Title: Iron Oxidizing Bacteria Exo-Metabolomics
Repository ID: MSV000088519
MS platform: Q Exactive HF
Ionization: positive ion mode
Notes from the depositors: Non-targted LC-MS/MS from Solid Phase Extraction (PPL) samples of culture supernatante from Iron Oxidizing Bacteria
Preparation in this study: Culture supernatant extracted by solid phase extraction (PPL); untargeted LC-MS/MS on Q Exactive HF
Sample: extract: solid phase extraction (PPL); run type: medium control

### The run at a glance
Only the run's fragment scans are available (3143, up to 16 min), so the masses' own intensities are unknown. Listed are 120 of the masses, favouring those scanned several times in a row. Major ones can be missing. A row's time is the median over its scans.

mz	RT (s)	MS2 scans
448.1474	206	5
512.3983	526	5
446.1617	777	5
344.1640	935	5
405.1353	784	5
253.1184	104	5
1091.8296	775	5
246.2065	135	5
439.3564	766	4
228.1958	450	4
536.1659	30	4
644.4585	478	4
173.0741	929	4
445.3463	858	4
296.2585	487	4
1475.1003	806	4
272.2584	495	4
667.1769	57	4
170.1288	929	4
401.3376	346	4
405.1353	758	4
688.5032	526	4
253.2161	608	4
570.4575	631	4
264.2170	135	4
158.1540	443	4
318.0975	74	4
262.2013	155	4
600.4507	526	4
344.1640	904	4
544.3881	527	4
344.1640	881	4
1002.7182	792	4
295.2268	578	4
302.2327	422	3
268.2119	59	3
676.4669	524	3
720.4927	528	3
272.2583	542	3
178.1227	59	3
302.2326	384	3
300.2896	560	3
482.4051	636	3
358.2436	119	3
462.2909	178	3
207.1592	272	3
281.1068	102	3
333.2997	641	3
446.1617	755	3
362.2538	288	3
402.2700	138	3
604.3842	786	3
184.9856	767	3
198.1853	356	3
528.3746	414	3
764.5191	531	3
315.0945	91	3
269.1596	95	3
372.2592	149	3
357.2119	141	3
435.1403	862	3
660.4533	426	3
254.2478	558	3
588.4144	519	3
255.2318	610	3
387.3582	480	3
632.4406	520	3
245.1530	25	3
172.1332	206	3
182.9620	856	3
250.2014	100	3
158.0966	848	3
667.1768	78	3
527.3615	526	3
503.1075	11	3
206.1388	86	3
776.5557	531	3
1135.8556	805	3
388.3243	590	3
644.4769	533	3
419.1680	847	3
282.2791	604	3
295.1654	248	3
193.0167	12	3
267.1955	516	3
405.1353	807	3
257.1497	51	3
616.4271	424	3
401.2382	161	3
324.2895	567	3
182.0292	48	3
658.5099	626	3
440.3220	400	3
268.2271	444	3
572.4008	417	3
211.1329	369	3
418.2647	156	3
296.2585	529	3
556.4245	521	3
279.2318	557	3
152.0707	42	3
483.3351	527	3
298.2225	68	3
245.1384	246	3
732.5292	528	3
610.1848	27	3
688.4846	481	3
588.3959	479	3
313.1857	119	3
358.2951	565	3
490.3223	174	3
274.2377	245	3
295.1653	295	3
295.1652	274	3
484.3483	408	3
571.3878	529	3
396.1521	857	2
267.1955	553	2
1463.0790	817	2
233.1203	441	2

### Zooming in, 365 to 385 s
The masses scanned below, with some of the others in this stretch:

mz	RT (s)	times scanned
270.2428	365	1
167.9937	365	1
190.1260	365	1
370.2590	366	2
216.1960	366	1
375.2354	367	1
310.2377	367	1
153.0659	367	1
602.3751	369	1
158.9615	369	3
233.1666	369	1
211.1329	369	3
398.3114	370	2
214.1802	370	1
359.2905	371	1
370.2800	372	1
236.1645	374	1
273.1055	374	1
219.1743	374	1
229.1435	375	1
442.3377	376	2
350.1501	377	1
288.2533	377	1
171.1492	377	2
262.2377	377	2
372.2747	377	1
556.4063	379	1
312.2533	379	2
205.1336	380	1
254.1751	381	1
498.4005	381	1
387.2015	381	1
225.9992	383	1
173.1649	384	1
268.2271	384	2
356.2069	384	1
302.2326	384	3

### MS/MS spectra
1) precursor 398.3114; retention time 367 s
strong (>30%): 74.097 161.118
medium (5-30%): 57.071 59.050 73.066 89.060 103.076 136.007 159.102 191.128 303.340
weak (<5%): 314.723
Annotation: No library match. No formula scored well. By mass alone: 161.118 C8H17O3+, 159.102 C8H15O3+, 103.076 C5H11O2+, 89.060 C4H9O2+, 74.097 C4H12N+.

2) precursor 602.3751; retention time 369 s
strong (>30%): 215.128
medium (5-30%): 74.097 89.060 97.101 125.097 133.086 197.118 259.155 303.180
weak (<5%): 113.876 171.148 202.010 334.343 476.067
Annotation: Likely formula C27H52O13 ([M+NH4]+, ion C27H56NO13+). Estimated probability 0.95.
Peaks: 89.060: C4H9O2+ | 97.101: C7H13+ | 125.097: C8H13O+ | 133.086: C6H13O3+ | 197.118: C11H17O3+ | 215.128: C11H19O4+ | 259.155: C13H23O5+
Structure candidates for C27H52O13 [M+NH4]+, most likely first: O=C(O)CCCCCCCC(=O)OCCOCCOCCOCCOCCOCCOCCOCCOCCO (in silico) (15%) | O=C(CCCCCCCC(=O)OCCOCCOCCOCCOCCO)OCCOCCOCCOCCO (in silico) (7%) | none of these (78%)

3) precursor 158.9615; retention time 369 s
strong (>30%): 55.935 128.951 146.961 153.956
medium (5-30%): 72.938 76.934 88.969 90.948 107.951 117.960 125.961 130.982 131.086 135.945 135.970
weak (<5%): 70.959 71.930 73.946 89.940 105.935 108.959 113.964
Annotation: Likely salt cluster ion. Estimated probability 0.80.

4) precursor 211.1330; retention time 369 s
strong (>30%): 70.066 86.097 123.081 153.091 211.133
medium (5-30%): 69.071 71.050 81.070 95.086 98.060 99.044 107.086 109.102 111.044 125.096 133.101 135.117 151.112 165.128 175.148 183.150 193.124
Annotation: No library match. No formula scored well. Losses from the precursor: H2O to 193.124, CH2O2 to 165.128, C2H4O2 to 151.112. By mass alone: 165.128 C11H17O+, 151.112 C10H15O+, 135.117 C10H15+, 125.096 C8H13O+, 123.081 C8H11O+, 111.044 C6H7O2+, 109.102 C8H13+, 107.086 C8H11+, 99.044 C5H7O2+, 95.086 C7H11+, 86.097 C5H12N+, 81.070 C6H9+, 71.050 C4H7O+.

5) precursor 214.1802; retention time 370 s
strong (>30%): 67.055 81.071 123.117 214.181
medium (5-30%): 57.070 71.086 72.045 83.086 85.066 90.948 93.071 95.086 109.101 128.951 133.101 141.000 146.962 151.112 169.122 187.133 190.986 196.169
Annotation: Ion formula C12H24NO2+; adduct and structure open. Estimated probability 1.00.
Peaks: 57.070: C4H9+ | 67.055: C5H7+ | 71.086: C5H11+ | 72.045: C3H6NO+ | 81.071: C6H9+ | 83.086: C6H11+ | 85.066: C5H9O+ | 93.071: C7H9+ | 95.086: C7H11+ | 109.101: C8H13+ | 123.117: C9H15+ | 133.101: C10H13+ | 151.112: C10H15O+ | 169.122: C10H17O2+ | 214.181: C12H24NO2+ (precursor)

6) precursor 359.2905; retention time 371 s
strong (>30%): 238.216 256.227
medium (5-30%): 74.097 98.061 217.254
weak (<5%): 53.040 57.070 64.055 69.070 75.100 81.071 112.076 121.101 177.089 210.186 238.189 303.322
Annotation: Ion formula probably C19H39N2O4+. Another ion of the same compound would help confirm this. Estimated probability 0.81.
Peaks: 74.097: C4H12N+ | 98.061: C5H8NO+ | 210.186: C13H24NO+ | 238.216: C15H28NO+ | 256.227: C15H30NO2+

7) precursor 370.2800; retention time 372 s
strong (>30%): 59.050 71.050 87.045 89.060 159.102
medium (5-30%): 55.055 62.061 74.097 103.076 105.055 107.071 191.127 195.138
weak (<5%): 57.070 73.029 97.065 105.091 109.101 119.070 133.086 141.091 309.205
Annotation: Ion formula probably C17H40NO7+. Estimated probability 0.82.
Peaks: 55.055: C4H7+ | 59.050: C3H7O+ | 71.050: C4H7O+ | 87.045: C4H7O2+ | 89.060: C4H9O2+ | 103.076: C5H11O2+ | 105.055: C4H9O3+ | 107.071: C4H11O3+ | 141.091: C8H13O2+ | 159.102: C8H15O3+ | 195.138: C12H19O2+

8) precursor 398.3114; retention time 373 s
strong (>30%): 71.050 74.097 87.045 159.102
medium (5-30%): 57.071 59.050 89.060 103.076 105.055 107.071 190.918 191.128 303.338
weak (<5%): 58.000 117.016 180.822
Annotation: Ion formula probably C19H44NO7+. Estimated probability 0.69.
Peaks: 57.071: C4H9+ | 59.050: C3H7O+ | 71.050: C4H7O+ | 87.045: C4H7O2+ | 89.060: C4H9O2+ | 103.076: C5H11O2+ | 105.055: C4H9O3+ | 107.071: C4H11O3+ | 159.102: C8H15O3+ | 191.128: C9H19O4+

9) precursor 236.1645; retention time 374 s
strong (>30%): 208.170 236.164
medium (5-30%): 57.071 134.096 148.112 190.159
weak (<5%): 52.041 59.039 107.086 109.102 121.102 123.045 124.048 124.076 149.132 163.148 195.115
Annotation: Likely formula C14H21NO2 ([M+H]+, ion C14H22NO2+). Estimated probability 0.98. Class: Pyridines and derivatives.
Peaks: 57.071: C4H9+ | 109.102: C8H13+ | 134.096: C9H12N+ | 148.112: C10H14N+ | 149.132: C11H17+ | 190.159: C13H20N+ | 208.170: C13H22NO+ | 236.164: C14H22NO2+ (precursor)

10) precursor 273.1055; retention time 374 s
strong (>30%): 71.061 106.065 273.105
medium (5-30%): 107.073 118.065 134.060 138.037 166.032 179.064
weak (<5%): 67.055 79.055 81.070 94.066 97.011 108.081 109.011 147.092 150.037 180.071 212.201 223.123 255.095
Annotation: Likely formula C15H16N2OS ([M+H]+, ion C15H17N2OS+). Estimated probability 0.82.
Peaks: 71.061: C3H7N2+ | 79.055: C6H7+ | 81.070: C6H9+ | 94.066: C6H8N+ | 97.011: C5H5S+ | 106.065: C7H8N+ | 107.073: C7H9N+• | 118.065: C8H8N+ | 134.060: C8H8NO+ | 138.037: C7H8NS+ | 147.092: C9H11N2+ | 150.037: C8H8NS+ | 166.032: C8H8NOS+ | 179.064: C9H11N2S+ | 223.123: C15H15N2+ | 273.105: C15H17N2OS+ (precursor)

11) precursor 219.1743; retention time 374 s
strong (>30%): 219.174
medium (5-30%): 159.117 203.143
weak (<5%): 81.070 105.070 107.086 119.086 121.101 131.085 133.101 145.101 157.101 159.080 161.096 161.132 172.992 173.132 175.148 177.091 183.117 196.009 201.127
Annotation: Ion formula C15H23O+; adduct and structure open. Estimated probability 1.00.
Peaks: 81.070: C6H9+ | 105.070: C8H9+ | 107.086: C8H11+ | 119.086: C9H11+ | 121.101: C9H13+ | 131.085: C10H11+ | 133.101: C10H13+ | 145.101: C11H13+ | 157.101: C12H13+ | 159.117: C12H15+ | 161.096: C11H13O+ | 161.132: C12H17+ | 203.143: C14H19O+ | 219.174: C15H23O+ (precursor)
Structure candidates for C15H24O2 [M+H-H2O]+, most likely first: 3,5-Di-tert-butyl-4-hydroxybenzyl alcohol, CC(C)(C)c1cc(CO)cc(C(C)(C)C)c1O (16%) | Geranyl tiglate, CC=C(C)C(=O)OCC=C(C)CCC=C(C)C (10%) | 2,6-di-tert-butyl-4-methoxyphenol, COc1cc(C(C)(C)C)c(O)c(C(C)(C)C)c1 (7%) | none of these (67%)

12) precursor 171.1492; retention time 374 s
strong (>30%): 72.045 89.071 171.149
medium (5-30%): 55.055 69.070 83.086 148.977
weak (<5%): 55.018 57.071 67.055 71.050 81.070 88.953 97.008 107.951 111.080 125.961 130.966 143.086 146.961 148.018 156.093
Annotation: Likely formula C9H18N2O ([M+H]+, ion C9H19N2O+). Estimated probability 0.92.
Peaks: 55.055: C4H7+ | 69.070: C5H9+ | 72.045: C3H6NO+ | 81.070: C6H9+ | 83.086: C6H11+ | 89.071: C3H9N2O+ | 171.149: C9H19N2O+ (precursor)
Structure candidates for C9H18N2O [M+H]+, most likely first: 3-Cyclohexyl-1,1-dimethylurea, CN(C)C(=O)NC1CCCCC1 (49%) | none of these (51%)

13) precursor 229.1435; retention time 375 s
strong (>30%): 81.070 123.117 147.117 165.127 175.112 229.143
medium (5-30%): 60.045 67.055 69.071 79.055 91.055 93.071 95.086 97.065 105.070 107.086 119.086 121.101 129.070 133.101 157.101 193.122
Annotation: [M+H]+ of FA 12:2;O2, C12H20O4; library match, given at the level the spectrum supports.
Peaks: 67.055: C5H7+ | 69.071: C5H9+ | 79.055: C6H7+ | 81.070: C6H9+ | 91.055: C7H7+ | 93.071: C7H9+ | 95.086: C7H11+ | 97.065: C6H9O+ | 105.070: C8H9+ | 107.086: C8H11+ | 119.086: C9H11+ | 121.101: C9H13+ | 123.117: C9H15+ | 129.070: C10H9+ | 133.101: C10H13+ | 147.117: C11H15+ | 157.101: C12H13+ | 165.127: C11H17O+ | 175.112: C12H15O+ | 193.122: C12H17O2+ | 229.143: C12H21O4+ (precursor)

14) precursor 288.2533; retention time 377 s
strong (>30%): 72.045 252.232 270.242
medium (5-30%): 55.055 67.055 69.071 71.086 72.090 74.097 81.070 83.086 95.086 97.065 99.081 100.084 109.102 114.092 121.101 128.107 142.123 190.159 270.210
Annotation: Ion formula C16H34NO3+; adduct and structure open. Estimated probability 0.97.
Peaks: 55.055: C4H7+ | 67.055: C5H7+ | 69.071: C5H9+ | 71.086: C5H11+ | 72.045: C3H6NO+ | 74.097: C4H12N+ | 81.070: C6H9+ | 83.086: C6H11+ | 95.086: C7H11+ | 97.065: C6H9O+ | 99.081: C6H11O+ | 109.102: C8H13+ | 114.092: C6H12NO+ | 121.101: C9H13+ | 128.107: C7H14NO+ | 142.123: C8H16NO+ | 190.159: C13H20N+

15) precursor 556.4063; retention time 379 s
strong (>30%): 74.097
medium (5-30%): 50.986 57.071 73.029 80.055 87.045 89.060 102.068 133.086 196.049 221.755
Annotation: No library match. Candidate ion formulas, none certain: C27H58NO10+, score 0.27. By mass alone: 89.060 C4H9O2+, 87.045 C4H7O2+, 74.097 C4H12N+, 73.029 C3H5O2+, 57.071 C4H9+.

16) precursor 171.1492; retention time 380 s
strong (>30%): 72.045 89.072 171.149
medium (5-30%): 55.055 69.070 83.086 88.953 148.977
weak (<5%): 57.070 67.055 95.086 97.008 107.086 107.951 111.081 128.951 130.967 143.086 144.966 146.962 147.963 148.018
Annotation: Likely formula C9H18N2O ([M+H]+, ion C9H19N2O+). Estimated probability 0.92.
Peaks: 55.055: C4H7+ | 69.070: C5H9+ | 72.045: C3H6NO+ | 83.086: C6H11+ | 89.072: C3H9N2O+ | 171.149: C9H19N2O+ (precursor)
Structure candidates for C9H18N2O [M+H]+, most likely first: 3-Cyclohexyl-1,1-dimethylurea, CN(C)C(=O)NC1CCCCC1 (50%) | none of these (50%)

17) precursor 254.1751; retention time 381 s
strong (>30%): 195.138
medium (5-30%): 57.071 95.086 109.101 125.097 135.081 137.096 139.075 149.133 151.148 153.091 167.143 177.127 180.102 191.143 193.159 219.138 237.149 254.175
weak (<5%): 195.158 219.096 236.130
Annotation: Likely formula C14H23NO3 ([M+H]+, ion C14H24NO3+). Estimated probability 0.83.
Peaks: 57.071: C4H9+ | 95.086: C7H11+ | 109.101: C8H13+ | 125.097: C8H13O+ | 135.081: C9H11O+ | 137.096: C9H13O+ | 139.075: C8H11O2+ | 149.133: C11H17+ | 151.148: C11H19+ | 153.091: C9H13O2+ | 167.143: C11H19O+ | 177.127: C12H17O+ | 180.102: C10H14NO2+ | 191.143: C13H19O+ | 193.159: C13H21O+ | 195.138: C12H19O2+ | 219.138: C14H19O2+ | 237.149: C14H21O3+ | 254.175: C14H24NO3+ (precursor)
Structure candidates for C14H23NO3 [M+H]+, most likely first: 2-(2,4-ditert-butyl-5-oxofuran-2-yl)acetamide, CC(C)(C)C1=CC(CC(N)=O)(C(C)(C)C)OC1=O (21%) | none of these (79%)

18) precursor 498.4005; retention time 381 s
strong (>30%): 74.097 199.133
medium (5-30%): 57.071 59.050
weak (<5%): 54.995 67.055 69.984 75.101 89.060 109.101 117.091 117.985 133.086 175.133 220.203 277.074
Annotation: Ion formula probably C25H56NO8+. The call may need more than this one scan. Estimated probability 0.63.
Peaks: 57.071: C4H9+ | 59.050: C3H7O+ | 109.101: C8H13+ | 117.091: C6H13O2+ | 199.133: C11H19O3+

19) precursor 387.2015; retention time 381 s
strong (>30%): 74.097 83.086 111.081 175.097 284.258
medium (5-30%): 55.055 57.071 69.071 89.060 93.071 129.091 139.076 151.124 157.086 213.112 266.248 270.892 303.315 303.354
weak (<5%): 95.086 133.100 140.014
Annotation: Ion formula probably C19H31O8+. Estimated probability 0.65.
Peaks: 55.055: C4H7+ | 57.071: C4H9+ | 69.071: C5H9+ | 83.086: C6H11+ | 89.060: C4H9O2+ | 93.071: C7H9+ | 95.086: C7H11+ | 111.081: C7H11O+ | 129.091: C7H13O2+ | 139.076: C8H11O2+ | 157.086: C8H13O3+ | 175.097: C8H15O4+ | 213.112: C11H17O4+

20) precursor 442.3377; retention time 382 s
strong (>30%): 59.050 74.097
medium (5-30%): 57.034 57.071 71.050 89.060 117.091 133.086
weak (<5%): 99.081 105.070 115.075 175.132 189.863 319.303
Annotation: Ion formula C21H48NO8+; adduct and structure open. Estimated probability 0.93. Class: Organooxygen compounds.
Peaks: 57.034: C3H5O+ | 57.071: C4H9+ | 59.050: C3H7O+ | 71.050: C4H7O+ | 89.060: C4H9O2+ | 117.091: C6H13O2+ | 133.086: C6H13O3+

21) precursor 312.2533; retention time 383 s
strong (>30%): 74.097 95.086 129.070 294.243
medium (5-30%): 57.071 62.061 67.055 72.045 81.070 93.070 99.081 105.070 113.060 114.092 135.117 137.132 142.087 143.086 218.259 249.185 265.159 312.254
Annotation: Ion formula C18H34NO3+; adduct and structure open. Estimated probability 0.98.
Peaks: 57.071: C4H9+ | 62.061: C2H8NO+ | 67.055: C5H7+ | 72.045: C3H6NO+ | 74.097: C4H12N+ | 81.070: C6H9+ | 93.070: C7H9+ | 95.086: C7H11+ | 99.081: C6H11O+ | 105.070: C8H9+ | 113.060: C6H9O2+ | 114.092: C6H12NO+ | 129.070: C10H9+ | 135.117: C10H15+ | 137.132: C10H17+ | 142.087: C7H12NO2+ | 143.086: C11H11+ | 249.185: C16H25O2+ | 294.243: C18H32NO2+ | 312.254: C18H34NO3+ (precursor)

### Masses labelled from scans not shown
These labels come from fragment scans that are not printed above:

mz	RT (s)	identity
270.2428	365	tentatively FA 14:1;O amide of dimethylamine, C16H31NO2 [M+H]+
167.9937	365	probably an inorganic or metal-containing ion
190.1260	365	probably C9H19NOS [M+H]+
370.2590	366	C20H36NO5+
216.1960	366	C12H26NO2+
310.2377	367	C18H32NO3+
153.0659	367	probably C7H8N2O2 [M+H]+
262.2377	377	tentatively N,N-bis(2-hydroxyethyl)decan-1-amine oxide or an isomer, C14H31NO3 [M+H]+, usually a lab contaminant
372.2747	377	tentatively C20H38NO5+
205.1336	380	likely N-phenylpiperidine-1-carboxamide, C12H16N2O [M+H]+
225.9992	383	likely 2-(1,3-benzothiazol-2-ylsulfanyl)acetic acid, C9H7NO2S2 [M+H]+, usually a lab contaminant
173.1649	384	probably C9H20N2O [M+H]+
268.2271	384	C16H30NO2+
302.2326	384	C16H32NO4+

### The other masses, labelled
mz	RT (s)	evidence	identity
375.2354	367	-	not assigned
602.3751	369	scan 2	probably C27H52O13 [M+NH4]+
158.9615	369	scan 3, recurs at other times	probably a salt cluster ion (perhaps background, or a peak's tail)
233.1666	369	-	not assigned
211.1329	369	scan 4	not assigned
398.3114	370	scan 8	tentatively C19H44NO7+
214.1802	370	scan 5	C12H24NO2+
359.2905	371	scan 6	tentatively C19H39N2O4+
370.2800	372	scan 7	tentatively C17H40NO7+
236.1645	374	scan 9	probably C14H21NO2 [M+H]+
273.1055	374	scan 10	probably C15H16N2OS [M+H]+
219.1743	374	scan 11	C15H23O+
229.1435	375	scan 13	putatively FA 12:2;O2, C12H20O4 [M+H]+
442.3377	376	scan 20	C21H48NO8+
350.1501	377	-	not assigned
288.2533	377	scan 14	C16H34NO3+
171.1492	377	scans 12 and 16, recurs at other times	probably C9H18N2O [M+H]+ (perhaps background, or a peak's tail)
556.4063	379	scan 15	not assigned
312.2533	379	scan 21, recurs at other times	C18H34NO3+ (perhaps background, or a peak's tail)
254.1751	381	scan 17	probably C14H23NO3 [M+H]+
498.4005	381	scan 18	tentatively C25H56NO8+
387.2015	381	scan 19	tentatively C19H31O8+
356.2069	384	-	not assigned